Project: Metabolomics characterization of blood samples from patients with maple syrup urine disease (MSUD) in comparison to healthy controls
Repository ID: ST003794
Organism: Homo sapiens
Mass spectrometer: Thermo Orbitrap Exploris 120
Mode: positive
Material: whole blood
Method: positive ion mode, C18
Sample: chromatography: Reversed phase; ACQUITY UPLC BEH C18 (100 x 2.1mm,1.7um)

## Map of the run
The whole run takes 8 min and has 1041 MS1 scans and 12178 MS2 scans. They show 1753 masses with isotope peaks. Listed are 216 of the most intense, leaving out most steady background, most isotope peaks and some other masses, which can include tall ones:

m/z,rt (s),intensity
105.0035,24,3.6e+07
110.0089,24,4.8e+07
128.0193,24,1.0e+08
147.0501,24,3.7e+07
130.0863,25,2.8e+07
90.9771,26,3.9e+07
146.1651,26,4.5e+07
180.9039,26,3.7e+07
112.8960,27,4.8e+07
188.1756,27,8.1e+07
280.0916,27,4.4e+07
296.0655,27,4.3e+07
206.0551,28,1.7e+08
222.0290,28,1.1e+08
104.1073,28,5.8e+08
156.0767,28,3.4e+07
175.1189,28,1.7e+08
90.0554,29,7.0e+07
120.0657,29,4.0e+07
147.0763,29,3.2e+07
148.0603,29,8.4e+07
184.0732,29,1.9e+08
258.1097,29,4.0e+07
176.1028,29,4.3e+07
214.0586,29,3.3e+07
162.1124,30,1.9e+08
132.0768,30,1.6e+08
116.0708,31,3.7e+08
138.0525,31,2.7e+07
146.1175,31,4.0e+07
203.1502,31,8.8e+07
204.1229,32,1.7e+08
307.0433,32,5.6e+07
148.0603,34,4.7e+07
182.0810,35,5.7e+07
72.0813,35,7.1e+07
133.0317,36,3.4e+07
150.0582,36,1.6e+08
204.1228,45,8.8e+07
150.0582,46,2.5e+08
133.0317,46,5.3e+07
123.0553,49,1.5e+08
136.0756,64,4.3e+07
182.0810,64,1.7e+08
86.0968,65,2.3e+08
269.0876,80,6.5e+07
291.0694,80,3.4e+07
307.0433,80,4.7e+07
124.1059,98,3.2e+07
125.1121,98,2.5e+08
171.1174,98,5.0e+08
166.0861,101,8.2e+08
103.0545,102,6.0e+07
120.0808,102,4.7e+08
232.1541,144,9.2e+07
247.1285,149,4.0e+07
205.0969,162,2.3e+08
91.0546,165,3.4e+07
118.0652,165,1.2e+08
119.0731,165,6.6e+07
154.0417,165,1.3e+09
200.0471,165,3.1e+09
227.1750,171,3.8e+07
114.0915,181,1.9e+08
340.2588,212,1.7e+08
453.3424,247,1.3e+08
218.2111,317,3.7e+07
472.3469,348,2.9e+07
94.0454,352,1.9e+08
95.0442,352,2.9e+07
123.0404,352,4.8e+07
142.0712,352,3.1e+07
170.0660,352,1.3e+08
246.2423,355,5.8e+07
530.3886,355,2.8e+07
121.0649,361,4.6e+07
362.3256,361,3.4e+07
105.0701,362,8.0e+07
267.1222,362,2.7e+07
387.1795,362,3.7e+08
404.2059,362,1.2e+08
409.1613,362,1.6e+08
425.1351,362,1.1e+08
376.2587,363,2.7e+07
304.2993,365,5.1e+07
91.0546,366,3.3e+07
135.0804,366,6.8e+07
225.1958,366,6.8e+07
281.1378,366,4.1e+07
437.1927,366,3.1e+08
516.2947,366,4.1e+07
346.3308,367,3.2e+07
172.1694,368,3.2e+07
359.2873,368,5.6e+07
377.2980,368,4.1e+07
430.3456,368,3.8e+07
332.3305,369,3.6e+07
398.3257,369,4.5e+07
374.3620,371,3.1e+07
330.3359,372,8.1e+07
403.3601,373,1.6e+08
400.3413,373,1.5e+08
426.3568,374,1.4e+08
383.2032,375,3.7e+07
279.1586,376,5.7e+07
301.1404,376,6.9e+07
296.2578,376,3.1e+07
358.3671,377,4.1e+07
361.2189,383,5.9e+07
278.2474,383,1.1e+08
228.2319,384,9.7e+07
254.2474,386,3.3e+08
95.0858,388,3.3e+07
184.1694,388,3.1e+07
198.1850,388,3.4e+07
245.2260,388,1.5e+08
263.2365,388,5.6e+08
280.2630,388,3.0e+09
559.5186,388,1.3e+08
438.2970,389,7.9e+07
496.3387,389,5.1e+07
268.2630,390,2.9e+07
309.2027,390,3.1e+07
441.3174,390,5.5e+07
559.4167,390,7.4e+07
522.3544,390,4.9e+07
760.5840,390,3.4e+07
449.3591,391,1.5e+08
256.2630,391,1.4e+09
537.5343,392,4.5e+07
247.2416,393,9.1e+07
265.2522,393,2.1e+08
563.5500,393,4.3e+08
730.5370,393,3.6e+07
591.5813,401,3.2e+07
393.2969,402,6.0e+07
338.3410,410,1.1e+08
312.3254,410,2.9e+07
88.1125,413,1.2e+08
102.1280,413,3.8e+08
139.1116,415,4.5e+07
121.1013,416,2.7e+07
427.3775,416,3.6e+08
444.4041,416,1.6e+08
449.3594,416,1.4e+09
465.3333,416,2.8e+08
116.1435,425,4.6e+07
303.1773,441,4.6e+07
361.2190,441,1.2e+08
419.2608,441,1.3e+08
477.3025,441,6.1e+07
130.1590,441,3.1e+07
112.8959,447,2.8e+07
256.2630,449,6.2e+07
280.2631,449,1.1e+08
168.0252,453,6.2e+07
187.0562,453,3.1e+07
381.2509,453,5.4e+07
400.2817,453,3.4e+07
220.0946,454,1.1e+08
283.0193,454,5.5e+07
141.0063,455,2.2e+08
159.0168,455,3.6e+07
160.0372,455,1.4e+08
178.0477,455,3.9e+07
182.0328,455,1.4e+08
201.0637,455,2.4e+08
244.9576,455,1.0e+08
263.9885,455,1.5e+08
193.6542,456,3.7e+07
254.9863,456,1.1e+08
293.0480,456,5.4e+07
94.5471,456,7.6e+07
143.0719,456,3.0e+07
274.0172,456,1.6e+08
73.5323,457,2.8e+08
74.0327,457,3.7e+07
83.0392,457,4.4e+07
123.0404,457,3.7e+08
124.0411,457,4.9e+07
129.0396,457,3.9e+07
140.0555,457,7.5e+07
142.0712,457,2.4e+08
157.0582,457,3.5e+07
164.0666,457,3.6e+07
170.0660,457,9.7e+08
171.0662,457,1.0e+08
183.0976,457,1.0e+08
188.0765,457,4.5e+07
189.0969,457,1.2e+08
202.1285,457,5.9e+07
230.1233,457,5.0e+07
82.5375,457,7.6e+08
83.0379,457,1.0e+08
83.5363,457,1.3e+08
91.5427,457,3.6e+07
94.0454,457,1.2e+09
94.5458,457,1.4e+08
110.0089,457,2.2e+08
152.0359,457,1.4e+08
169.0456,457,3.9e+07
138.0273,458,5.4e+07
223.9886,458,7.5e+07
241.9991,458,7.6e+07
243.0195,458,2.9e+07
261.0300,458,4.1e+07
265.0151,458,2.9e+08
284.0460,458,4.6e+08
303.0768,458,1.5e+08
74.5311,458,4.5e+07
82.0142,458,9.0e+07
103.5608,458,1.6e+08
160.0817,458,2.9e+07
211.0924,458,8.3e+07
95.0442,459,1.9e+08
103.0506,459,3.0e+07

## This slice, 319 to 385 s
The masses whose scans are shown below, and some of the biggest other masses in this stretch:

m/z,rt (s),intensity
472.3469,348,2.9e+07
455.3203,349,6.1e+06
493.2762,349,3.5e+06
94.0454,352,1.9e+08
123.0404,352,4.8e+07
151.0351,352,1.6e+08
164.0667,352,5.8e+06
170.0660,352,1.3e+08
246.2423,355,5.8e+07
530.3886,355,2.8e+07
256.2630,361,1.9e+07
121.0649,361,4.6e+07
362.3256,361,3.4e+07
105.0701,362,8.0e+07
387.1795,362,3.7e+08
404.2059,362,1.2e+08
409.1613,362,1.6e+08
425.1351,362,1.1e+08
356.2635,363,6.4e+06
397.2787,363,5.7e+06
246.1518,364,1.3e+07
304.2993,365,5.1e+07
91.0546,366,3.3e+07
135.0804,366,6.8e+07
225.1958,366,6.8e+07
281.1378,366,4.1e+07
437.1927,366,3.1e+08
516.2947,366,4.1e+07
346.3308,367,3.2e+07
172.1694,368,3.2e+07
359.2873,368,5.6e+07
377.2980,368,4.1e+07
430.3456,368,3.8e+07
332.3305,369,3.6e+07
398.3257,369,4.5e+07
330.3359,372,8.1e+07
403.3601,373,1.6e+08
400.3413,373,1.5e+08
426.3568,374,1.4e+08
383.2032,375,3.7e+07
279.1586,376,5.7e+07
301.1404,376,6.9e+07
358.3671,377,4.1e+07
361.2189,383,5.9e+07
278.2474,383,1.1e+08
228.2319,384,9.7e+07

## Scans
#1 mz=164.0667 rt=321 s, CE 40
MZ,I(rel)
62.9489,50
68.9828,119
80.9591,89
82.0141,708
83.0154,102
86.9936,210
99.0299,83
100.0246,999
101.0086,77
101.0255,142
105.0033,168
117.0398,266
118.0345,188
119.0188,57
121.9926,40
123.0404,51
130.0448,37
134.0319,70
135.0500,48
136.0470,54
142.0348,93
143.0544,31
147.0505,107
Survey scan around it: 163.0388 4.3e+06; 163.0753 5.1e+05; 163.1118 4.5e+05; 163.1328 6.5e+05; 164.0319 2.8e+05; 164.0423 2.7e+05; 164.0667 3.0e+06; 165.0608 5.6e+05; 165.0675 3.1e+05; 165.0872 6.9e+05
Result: Probably not a sample metabolite as such: magnesium adduct ion, MgC6H10N3O+.

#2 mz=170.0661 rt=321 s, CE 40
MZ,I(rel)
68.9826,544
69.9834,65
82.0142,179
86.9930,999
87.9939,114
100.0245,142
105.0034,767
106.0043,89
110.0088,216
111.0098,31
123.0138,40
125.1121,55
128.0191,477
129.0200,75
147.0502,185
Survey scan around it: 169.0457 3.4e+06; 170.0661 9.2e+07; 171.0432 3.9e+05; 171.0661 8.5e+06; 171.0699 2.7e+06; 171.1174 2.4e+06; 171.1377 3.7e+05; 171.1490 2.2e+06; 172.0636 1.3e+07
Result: Probably not a sample metabolite as such: magnesium adduct ion, MgC6H12NO3+.

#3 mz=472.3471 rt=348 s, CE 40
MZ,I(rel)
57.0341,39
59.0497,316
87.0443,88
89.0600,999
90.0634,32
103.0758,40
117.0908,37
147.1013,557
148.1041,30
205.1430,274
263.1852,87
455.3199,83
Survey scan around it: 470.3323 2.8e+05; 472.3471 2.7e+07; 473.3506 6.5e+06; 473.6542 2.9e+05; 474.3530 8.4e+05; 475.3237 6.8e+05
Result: Likely formula C22H46O9 ([M+NH4]+, ion C22H50NO9+). Likely class: Organooxygen compounds.
Assigned peaks:
  m/z 205.1430 C10H21O4+
  m/z 147.1013 C7H15O3+
  m/z 103.0758 C5H11O2+
  m/z 89.0600 C4H9O2+
  m/z 87.0443 C4H7O2+
  m/z 59.0497 C3H7O+

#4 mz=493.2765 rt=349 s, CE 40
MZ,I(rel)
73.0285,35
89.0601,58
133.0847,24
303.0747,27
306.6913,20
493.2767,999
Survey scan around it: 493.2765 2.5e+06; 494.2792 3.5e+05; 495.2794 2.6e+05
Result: Appears at about the same time as scan 3, and the two masses fit one molecule, C22H46O9, as [M+NH4]+ there and [M+K]+ here. That would make the ion C22H46KO9+.
Assigned peaks:
  m/z 493.2767 C22H46KO9+ (precursor)
  m/z 89.0601 C4H9O2+
  m/z 73.0285 C3H5O2+

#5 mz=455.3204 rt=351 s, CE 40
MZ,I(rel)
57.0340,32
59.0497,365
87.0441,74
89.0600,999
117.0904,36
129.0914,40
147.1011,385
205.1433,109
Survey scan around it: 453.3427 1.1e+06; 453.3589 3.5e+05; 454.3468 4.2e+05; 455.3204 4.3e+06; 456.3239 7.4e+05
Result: Elutes with scan 3, and the two masses fit one molecule, C22H46O9, as [M+NH4]+ there and [M+H]+ here. That would make the ion C22H47O9+.
Assigned peaks:
  m/z 205.1433 C10H21O4+
  m/z 147.1011 C7H15O3+
  m/z 129.0914 C7H13O2+
  m/z 89.0600 C4H9O2+
  m/z 87.0441 C4H7O2+
  m/z 59.0497 C3H7O+

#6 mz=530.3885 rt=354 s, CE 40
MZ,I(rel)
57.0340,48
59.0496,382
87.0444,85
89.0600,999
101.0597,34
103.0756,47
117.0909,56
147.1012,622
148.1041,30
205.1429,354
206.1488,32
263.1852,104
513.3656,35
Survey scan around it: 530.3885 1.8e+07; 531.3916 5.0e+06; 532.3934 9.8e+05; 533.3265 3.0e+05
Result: Likely formula C25H52O10 ([M+NH4]+, ion C25H56NO10+).
Chance of each structure for C25H52O10 [M+NH4]+:
  CC(CO)OCC(C)OCC(C)OCC(C)OCC(C)OCC(C)OCC(C)OCCOCCO (in silico) 8%
  COCC(O)COC(C)COC(C)COC(C)COC(C)COC(C)COC(C)COC(C)CO 3%
  something else 89%
Assigned peaks:
  m/z 263.1852 C13H27O5+
  m/z 205.1429 C10H21O4+
  m/z 147.1012 C7H15O3+
  m/z 117.0909 C6H13O2+
  m/z 103.0756 C5H11O2+
  m/z 89.0600 C4H9O2+
  m/z 87.0444 C4H7O2+
  m/z 59.0496 C3H7O+
  m/z 57.0340 C3H5O+

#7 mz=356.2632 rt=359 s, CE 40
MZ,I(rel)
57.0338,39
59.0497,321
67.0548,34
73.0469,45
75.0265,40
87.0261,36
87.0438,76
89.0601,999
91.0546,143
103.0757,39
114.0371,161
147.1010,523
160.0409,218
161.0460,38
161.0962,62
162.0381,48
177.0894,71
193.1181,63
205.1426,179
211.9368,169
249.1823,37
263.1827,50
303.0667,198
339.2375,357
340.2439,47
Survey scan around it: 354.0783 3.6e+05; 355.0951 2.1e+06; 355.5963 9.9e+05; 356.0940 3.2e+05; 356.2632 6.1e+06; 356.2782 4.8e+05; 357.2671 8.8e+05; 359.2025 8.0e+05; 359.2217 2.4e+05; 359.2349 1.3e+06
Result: Likely formula C16H34O7 ([M+NH4]+, ion C16H38NO7+). Likely class: Organooxygen compounds.
Chance of each structure for C16H34O7 [M+NH4]+:
  CC(O)COC(C)COC(C)COC(C)COCCOCCO 21%
  CC(CO)OCC(C)OCC(C)OCC(C)OCCOCCO (in silico) 5%
  OCCCOCCCOCCCOCCCOCCOCCO (in silico) 3%
  something else 71%
Assigned peaks:
  m/z 339.2375 C16H35O7+ loss of NH3
  m/z 161.0962 C11H13O+
  m/z 147.1010 C7H15O3+
  m/z 91.0546 C7H7+
  m/z 89.0601 C4H9O2+
  m/z 87.0438 C4H7O2+
  m/z 59.0497 C3H7O+

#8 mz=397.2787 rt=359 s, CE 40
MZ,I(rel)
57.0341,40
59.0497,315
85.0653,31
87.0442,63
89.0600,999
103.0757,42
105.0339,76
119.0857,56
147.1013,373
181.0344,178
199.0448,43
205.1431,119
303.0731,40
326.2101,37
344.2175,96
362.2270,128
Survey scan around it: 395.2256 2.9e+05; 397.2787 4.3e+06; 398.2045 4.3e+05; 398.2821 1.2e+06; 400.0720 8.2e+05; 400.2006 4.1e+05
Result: Likely formula C19H40O8 ([M+H]+, ion C19H41O8+). Likely class: Organooxygen compounds.
Chance of each structure for C19H40O8 [M+H]+:
  CC(CO)OCC(C)OCC(C)OCC(C)OCC(C)OCCOCCO (in silico) 7%
  COCC(O)COC(C)COC(C)COC(C)COC(C)COC(C)CO 6%
  something else 87%
Assigned peaks:
  m/z 205.1431 C10H21O4+ loss of C9H20O4
  m/z 199.0448 C5H11O8+ loss of C14H30
  m/z 181.0344 C5H9O7+
  m/z 147.1013 C7H15O3+
  m/z 119.0857 C9H11+
  m/z 105.0339 C7H5O+
  m/z 103.0757 C5H11O2+
  m/z 89.0600 C4H9O2+
  m/z 87.0442 C4H7O2+
  m/z 59.0497 C3H7O+
  m/z 57.0341 C3H5O+

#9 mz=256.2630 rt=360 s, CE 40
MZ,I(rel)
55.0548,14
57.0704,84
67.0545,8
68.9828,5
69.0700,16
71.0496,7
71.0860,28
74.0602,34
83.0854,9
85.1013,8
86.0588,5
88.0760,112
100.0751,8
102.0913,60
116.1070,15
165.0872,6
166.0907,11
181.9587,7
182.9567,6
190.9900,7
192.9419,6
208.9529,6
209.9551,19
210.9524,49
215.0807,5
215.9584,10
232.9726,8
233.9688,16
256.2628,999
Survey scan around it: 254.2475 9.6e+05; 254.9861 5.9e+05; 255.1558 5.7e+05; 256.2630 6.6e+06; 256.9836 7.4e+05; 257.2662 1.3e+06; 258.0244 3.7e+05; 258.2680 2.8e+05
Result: Ion formula C16H34NO+; adduct and structure open. Likely class: Fatty Acyls.
Assigned peaks:
  m/z 256.2628 C16H34NO+ (precursor)
  m/z 116.1070 C6H14NO+ loss of C10H20
  m/z 102.0913 C5H12NO+ loss of C11H22
  m/z 100.0751 C5H10NO+ loss of C11H24
  m/z 88.0760 C4H10NO+ loss of C12H24
  m/z 85.1013 C6H13+ loss of C10H21NO
  m/z 83.0854 C6H11+ loss of C10H23NO
  m/z 74.0602 C3H8NO+ loss of C13H26
  m/z 71.0860 C5H11+ loss of C11H23NO
  m/z 71.0496 C4H7O+ loss of C12H27N
  m/z 69.0700 C5H9+ loss of C11H25NO
  m/z 67.0545 C5H7+
  m/z 57.0704 C4H9+ loss of C12H25NO
  m/z 55.0548 C4H7+

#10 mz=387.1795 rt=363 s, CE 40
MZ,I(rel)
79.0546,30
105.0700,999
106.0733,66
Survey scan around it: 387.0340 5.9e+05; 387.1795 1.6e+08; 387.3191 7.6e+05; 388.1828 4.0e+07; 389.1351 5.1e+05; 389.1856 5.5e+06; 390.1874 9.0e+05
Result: Tentatively Cc1ccc(C2OC3COC(c4ccc(C)cc4)OC3C(C(O)CO)O2)cc1 (C22H26O6, [M+H]+).
Chance of each structure for C22H26O6 [M+H]+:
  Cc1ccc(C2OC3COC(c4ccc(C)cc4)OC3C(C(O)CO)O2)cc1 59%
  something else 41%
Assigned peaks:
  m/z 105.0700 C8H9+

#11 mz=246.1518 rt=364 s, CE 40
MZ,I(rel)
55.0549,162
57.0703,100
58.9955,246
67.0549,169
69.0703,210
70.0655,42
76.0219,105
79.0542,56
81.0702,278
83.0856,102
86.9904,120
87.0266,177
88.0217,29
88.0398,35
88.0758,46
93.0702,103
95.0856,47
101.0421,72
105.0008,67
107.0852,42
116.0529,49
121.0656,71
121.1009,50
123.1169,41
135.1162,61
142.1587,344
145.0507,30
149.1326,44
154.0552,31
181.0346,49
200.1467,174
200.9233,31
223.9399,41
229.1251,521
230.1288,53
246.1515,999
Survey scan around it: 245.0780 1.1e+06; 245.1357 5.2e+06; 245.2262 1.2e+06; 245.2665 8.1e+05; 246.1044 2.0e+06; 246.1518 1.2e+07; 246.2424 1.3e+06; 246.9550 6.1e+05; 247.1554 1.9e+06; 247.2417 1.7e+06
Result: Tentatively 2-octyl-1,3-thiazolidine-4-carboxylic acid, CCCCCCCCC1NC(C(=O)O)CS1 (C12H23NO2S, [M+H]+). Likely class: Carboxylic acids and derivatives.
Chance of each structure for C12H23NO2S [M+H]+:
  2-octyl-1,3-thiazolidine-4-carboxylic acid, CCCCCCCCC1NC(C(=O)O)CS1 68%
  something else 32%
Assigned peaks:
  m/z 246.1515 C12H24NO2S+ (precursor)
  m/z 229.1251 C12H21O2S+ loss of NH3
  m/z 200.1467 C11H22NS+ loss of CH2O2
  m/z 149.1326 C11H17+
  m/z 142.1587 C9H20N+ loss of C3H4O2S
  m/z 135.1162 C10H15+
  m/z 123.1169 C9H15+ loss of C3H9NO2S
  m/z 121.1009 C9H13+
  m/z 121.0656 C8H9O+
  m/z 116.0529 C5H10NS+ loss of C7H14O2
  m/z 107.0852 C8H11+
  m/z 105.0008 C3H5O2S+ loss of C9H19N
  m/z 101.0421 C5H9S+ loss of C7H15NO2
  m/z 95.0856 C7H11+ loss of C5H13NO2S
  m/z 93.0702 C7H9+
  m/z 88.0758 C4H10NO+ loss of C8H14OS
  m/z 88.0398 C3H6NO2+ loss of C9H18S
  m/z 88.0217 C3H6NS+ loss of C9H18O2
  m/z 87.0266 C4H7S+ loss of C8H17NO2
  m/z 86.9904 C3H3OS+ loss of C9H21NO
  m/z 83.0856 C6H11+ loss of C6H13NO2S
  m/z 81.0702 C6H9+ loss of C6H15NO2S
  m/z 79.0542 C6H7+
  m/z 76.0219 C2H6NS+ loss of C10H18O2
  m/z 70.0655 C4H8N+ loss of C8H16O2S
  m/z 69.0703 C5H9+ loss of C7H15NO2S
  m/z 67.0549 C5H7+ loss of C7H17NO2S
  m/z 58.9955 C2H3S+ loss of C10H21NO2
  m/z 57.0703 C4H9+ loss of C8H15NO2S
  m/z 55.0549 C4H7+ loss of C8H17NO2S

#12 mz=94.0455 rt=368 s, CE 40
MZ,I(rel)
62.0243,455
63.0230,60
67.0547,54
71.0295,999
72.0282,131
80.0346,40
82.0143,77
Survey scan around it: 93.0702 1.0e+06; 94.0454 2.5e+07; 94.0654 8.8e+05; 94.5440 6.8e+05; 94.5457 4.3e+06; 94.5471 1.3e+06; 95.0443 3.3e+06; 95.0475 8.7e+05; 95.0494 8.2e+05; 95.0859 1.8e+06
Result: No confident formula. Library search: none.

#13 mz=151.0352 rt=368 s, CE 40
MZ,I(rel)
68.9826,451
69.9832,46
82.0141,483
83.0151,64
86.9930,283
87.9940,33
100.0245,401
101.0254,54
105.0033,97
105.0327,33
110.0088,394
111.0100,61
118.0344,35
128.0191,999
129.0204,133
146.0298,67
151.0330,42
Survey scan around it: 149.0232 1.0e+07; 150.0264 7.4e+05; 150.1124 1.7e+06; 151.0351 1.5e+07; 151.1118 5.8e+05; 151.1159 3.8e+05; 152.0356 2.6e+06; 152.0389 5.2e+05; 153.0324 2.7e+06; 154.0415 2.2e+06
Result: Probably not a sample metabolite as such: magnesium adduct ion, MgC5H7N2O2+.

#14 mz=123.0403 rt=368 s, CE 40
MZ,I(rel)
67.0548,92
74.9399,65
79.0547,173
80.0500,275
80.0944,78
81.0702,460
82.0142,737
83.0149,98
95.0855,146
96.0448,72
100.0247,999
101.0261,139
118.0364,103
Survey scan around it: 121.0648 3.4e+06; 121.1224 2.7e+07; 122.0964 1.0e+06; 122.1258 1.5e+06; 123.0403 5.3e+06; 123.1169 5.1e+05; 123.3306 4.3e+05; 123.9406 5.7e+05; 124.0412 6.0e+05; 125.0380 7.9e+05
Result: Probably not a sample metabolite as such: magnesium adduct ion, MgC4H7N2O+.

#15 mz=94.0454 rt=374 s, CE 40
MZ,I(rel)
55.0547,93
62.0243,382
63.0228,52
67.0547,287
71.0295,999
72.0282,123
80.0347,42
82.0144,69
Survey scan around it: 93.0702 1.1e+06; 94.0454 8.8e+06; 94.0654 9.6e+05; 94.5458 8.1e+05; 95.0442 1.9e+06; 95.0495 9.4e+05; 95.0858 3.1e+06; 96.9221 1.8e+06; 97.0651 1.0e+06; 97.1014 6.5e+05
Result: No confident formula. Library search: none.

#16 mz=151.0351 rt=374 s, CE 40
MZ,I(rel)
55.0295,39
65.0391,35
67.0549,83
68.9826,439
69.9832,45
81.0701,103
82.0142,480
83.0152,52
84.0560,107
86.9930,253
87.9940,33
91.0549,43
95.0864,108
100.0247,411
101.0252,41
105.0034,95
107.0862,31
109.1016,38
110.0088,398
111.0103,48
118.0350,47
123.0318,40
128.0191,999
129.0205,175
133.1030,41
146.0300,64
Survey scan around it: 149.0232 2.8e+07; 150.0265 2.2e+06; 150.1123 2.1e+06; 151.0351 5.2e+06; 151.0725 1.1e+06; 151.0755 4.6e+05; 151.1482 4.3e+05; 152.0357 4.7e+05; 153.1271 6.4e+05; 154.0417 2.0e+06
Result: Probably not a sample metabolite as such: magnesium adduct ion, MgC5H7N2O2+.

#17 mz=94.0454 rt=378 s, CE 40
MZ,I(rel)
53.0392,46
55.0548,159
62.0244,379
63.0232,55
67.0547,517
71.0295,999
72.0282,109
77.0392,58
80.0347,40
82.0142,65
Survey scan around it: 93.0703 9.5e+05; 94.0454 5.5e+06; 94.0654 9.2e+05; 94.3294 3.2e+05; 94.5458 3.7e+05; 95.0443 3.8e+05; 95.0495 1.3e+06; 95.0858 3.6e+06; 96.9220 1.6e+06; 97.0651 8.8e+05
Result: No confident formula. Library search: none.

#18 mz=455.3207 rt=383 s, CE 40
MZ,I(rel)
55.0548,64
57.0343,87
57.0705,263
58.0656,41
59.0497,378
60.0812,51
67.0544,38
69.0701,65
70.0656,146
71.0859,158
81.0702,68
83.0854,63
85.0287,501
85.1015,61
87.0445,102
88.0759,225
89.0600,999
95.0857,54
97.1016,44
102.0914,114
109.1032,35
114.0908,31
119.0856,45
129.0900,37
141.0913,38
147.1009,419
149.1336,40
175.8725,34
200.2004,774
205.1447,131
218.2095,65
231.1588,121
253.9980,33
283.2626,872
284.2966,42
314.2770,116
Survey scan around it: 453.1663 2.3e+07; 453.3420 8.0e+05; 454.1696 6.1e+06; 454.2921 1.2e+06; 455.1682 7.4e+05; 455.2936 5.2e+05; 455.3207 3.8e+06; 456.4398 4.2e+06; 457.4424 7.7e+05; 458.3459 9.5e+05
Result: This mass peaks at the same time as that of scan 3, and the two masses fit one molecule, C22H46O9, as [M+NH4]+ there and [M+H]+ here. Going by this scan only: By mass alone: 102.0914 C5H12NO+, 95.0857 C7H11+, 89.0600 C4H9O2+, 88.0759 C4H10NO+, 87.0445 C4H7O2+, 85.1015 C6H13+, 85.0287 C4H5O2+, 83.0854 C6H11+, 81.0702 C6H9+, 71.0859 C5H11+, 70.0656 C4H8N+, 69.0701 C5H9+, 60.0812 C3H10N+, 59.0497 C3H7O+, 57.0705 C4H9+, 55.0548 C4H7+. No confident formula. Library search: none.

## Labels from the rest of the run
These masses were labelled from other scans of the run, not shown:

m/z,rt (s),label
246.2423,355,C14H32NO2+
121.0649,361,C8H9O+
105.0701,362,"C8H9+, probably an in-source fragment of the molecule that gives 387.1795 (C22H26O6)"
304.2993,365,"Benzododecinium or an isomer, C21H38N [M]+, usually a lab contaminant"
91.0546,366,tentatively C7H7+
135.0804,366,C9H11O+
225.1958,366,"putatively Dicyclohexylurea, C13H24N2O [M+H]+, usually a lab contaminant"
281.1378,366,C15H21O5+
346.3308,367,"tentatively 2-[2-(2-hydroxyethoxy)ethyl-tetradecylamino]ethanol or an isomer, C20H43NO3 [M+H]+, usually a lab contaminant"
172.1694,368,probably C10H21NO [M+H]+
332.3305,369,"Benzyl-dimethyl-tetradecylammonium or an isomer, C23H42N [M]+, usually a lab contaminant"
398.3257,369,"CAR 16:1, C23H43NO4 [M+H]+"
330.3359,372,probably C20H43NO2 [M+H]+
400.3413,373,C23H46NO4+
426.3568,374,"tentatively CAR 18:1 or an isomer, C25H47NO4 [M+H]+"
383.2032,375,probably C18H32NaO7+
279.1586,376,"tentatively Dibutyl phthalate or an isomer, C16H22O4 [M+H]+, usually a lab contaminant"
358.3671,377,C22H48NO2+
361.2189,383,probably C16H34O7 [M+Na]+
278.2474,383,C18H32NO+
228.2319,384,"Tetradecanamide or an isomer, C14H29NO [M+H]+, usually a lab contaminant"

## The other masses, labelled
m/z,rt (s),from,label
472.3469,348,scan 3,probably C22H46O9 [M+NH4]+
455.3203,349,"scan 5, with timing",probably [M+H]+ of the molecule that gives 472.3469 (C22H46O9)
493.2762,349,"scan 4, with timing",probably [M+K]+ of the molecule that gives 472.3469 (C22H46O9)
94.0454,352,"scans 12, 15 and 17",no label
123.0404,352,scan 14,probably a magnesium adduct ion
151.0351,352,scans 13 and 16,probably a magnesium adduct ion
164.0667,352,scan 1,probably a magnesium adduct ion
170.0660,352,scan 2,probably a magnesium adduct ion
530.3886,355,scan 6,probably C25H52O10 [M+NH4]+
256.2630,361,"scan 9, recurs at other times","C16H34NO+ (perhaps background, or a peak's tail)"
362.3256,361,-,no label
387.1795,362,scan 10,"tentatively Cc1ccc(C2OC3COC(c4ccc(C)cc4)OC3C(C(O)CO)O2)cc1, C22H26O6 [M+H]+"
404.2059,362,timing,probably [M+NH4]+ of the molecule that gives 387.1795 (C22H26O6)
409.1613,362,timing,probably [M+Na]+ of the molecule that gives 387.1795 (C22H26O6)
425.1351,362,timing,probably [M+K]+ of the molecule that gives 387.1795 (C22H26O6)
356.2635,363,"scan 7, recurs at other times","probably C16H34O7 [M+NH4]+ (perhaps background, or a peak's tail)"
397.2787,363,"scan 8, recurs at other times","probably C19H40O8 [M+H]+ (perhaps background, or a peak's tail)"
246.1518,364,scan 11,"tentatively 2-octyl-1,3-thiazolidine-4-carboxylic acid, C12H23NO2S [M+H]+"
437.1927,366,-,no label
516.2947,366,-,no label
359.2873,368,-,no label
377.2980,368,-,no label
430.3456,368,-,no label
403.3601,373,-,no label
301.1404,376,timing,"probably [M+Na]+ of the molecule that gives 279.1586 (tentatively Dibutyl phthalate or an isomer), usually a lab contaminant"

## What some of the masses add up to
- At 348 s, 3 masses probably come from one molecule, C22H46O9: 472.3469 [M+NH4]+, 455.3203 [M+H]+ and 493.2762 [M+K]+.
- At 362 s, 5 masses probably come from one molecule, tentatively Cc1ccc(C2OC3COC(c4ccc(C)cc4)OC3C(C(O)CO)O2)cc1 (C22H26O6): 387.1795 [M+H]+, 409.1613 [M+Na]+, 404.2059 [M+NH4]+, 425.1351 [M+K]+ and 105.0701 fragment.
- At 376 s, 2 masses probably come from one molecule, tentatively Dibutyl phthalate or an isomer (C16H22O4), usually a lab contaminant: 279.1586 [M+H]+ and 301.1404 [M+Na]+.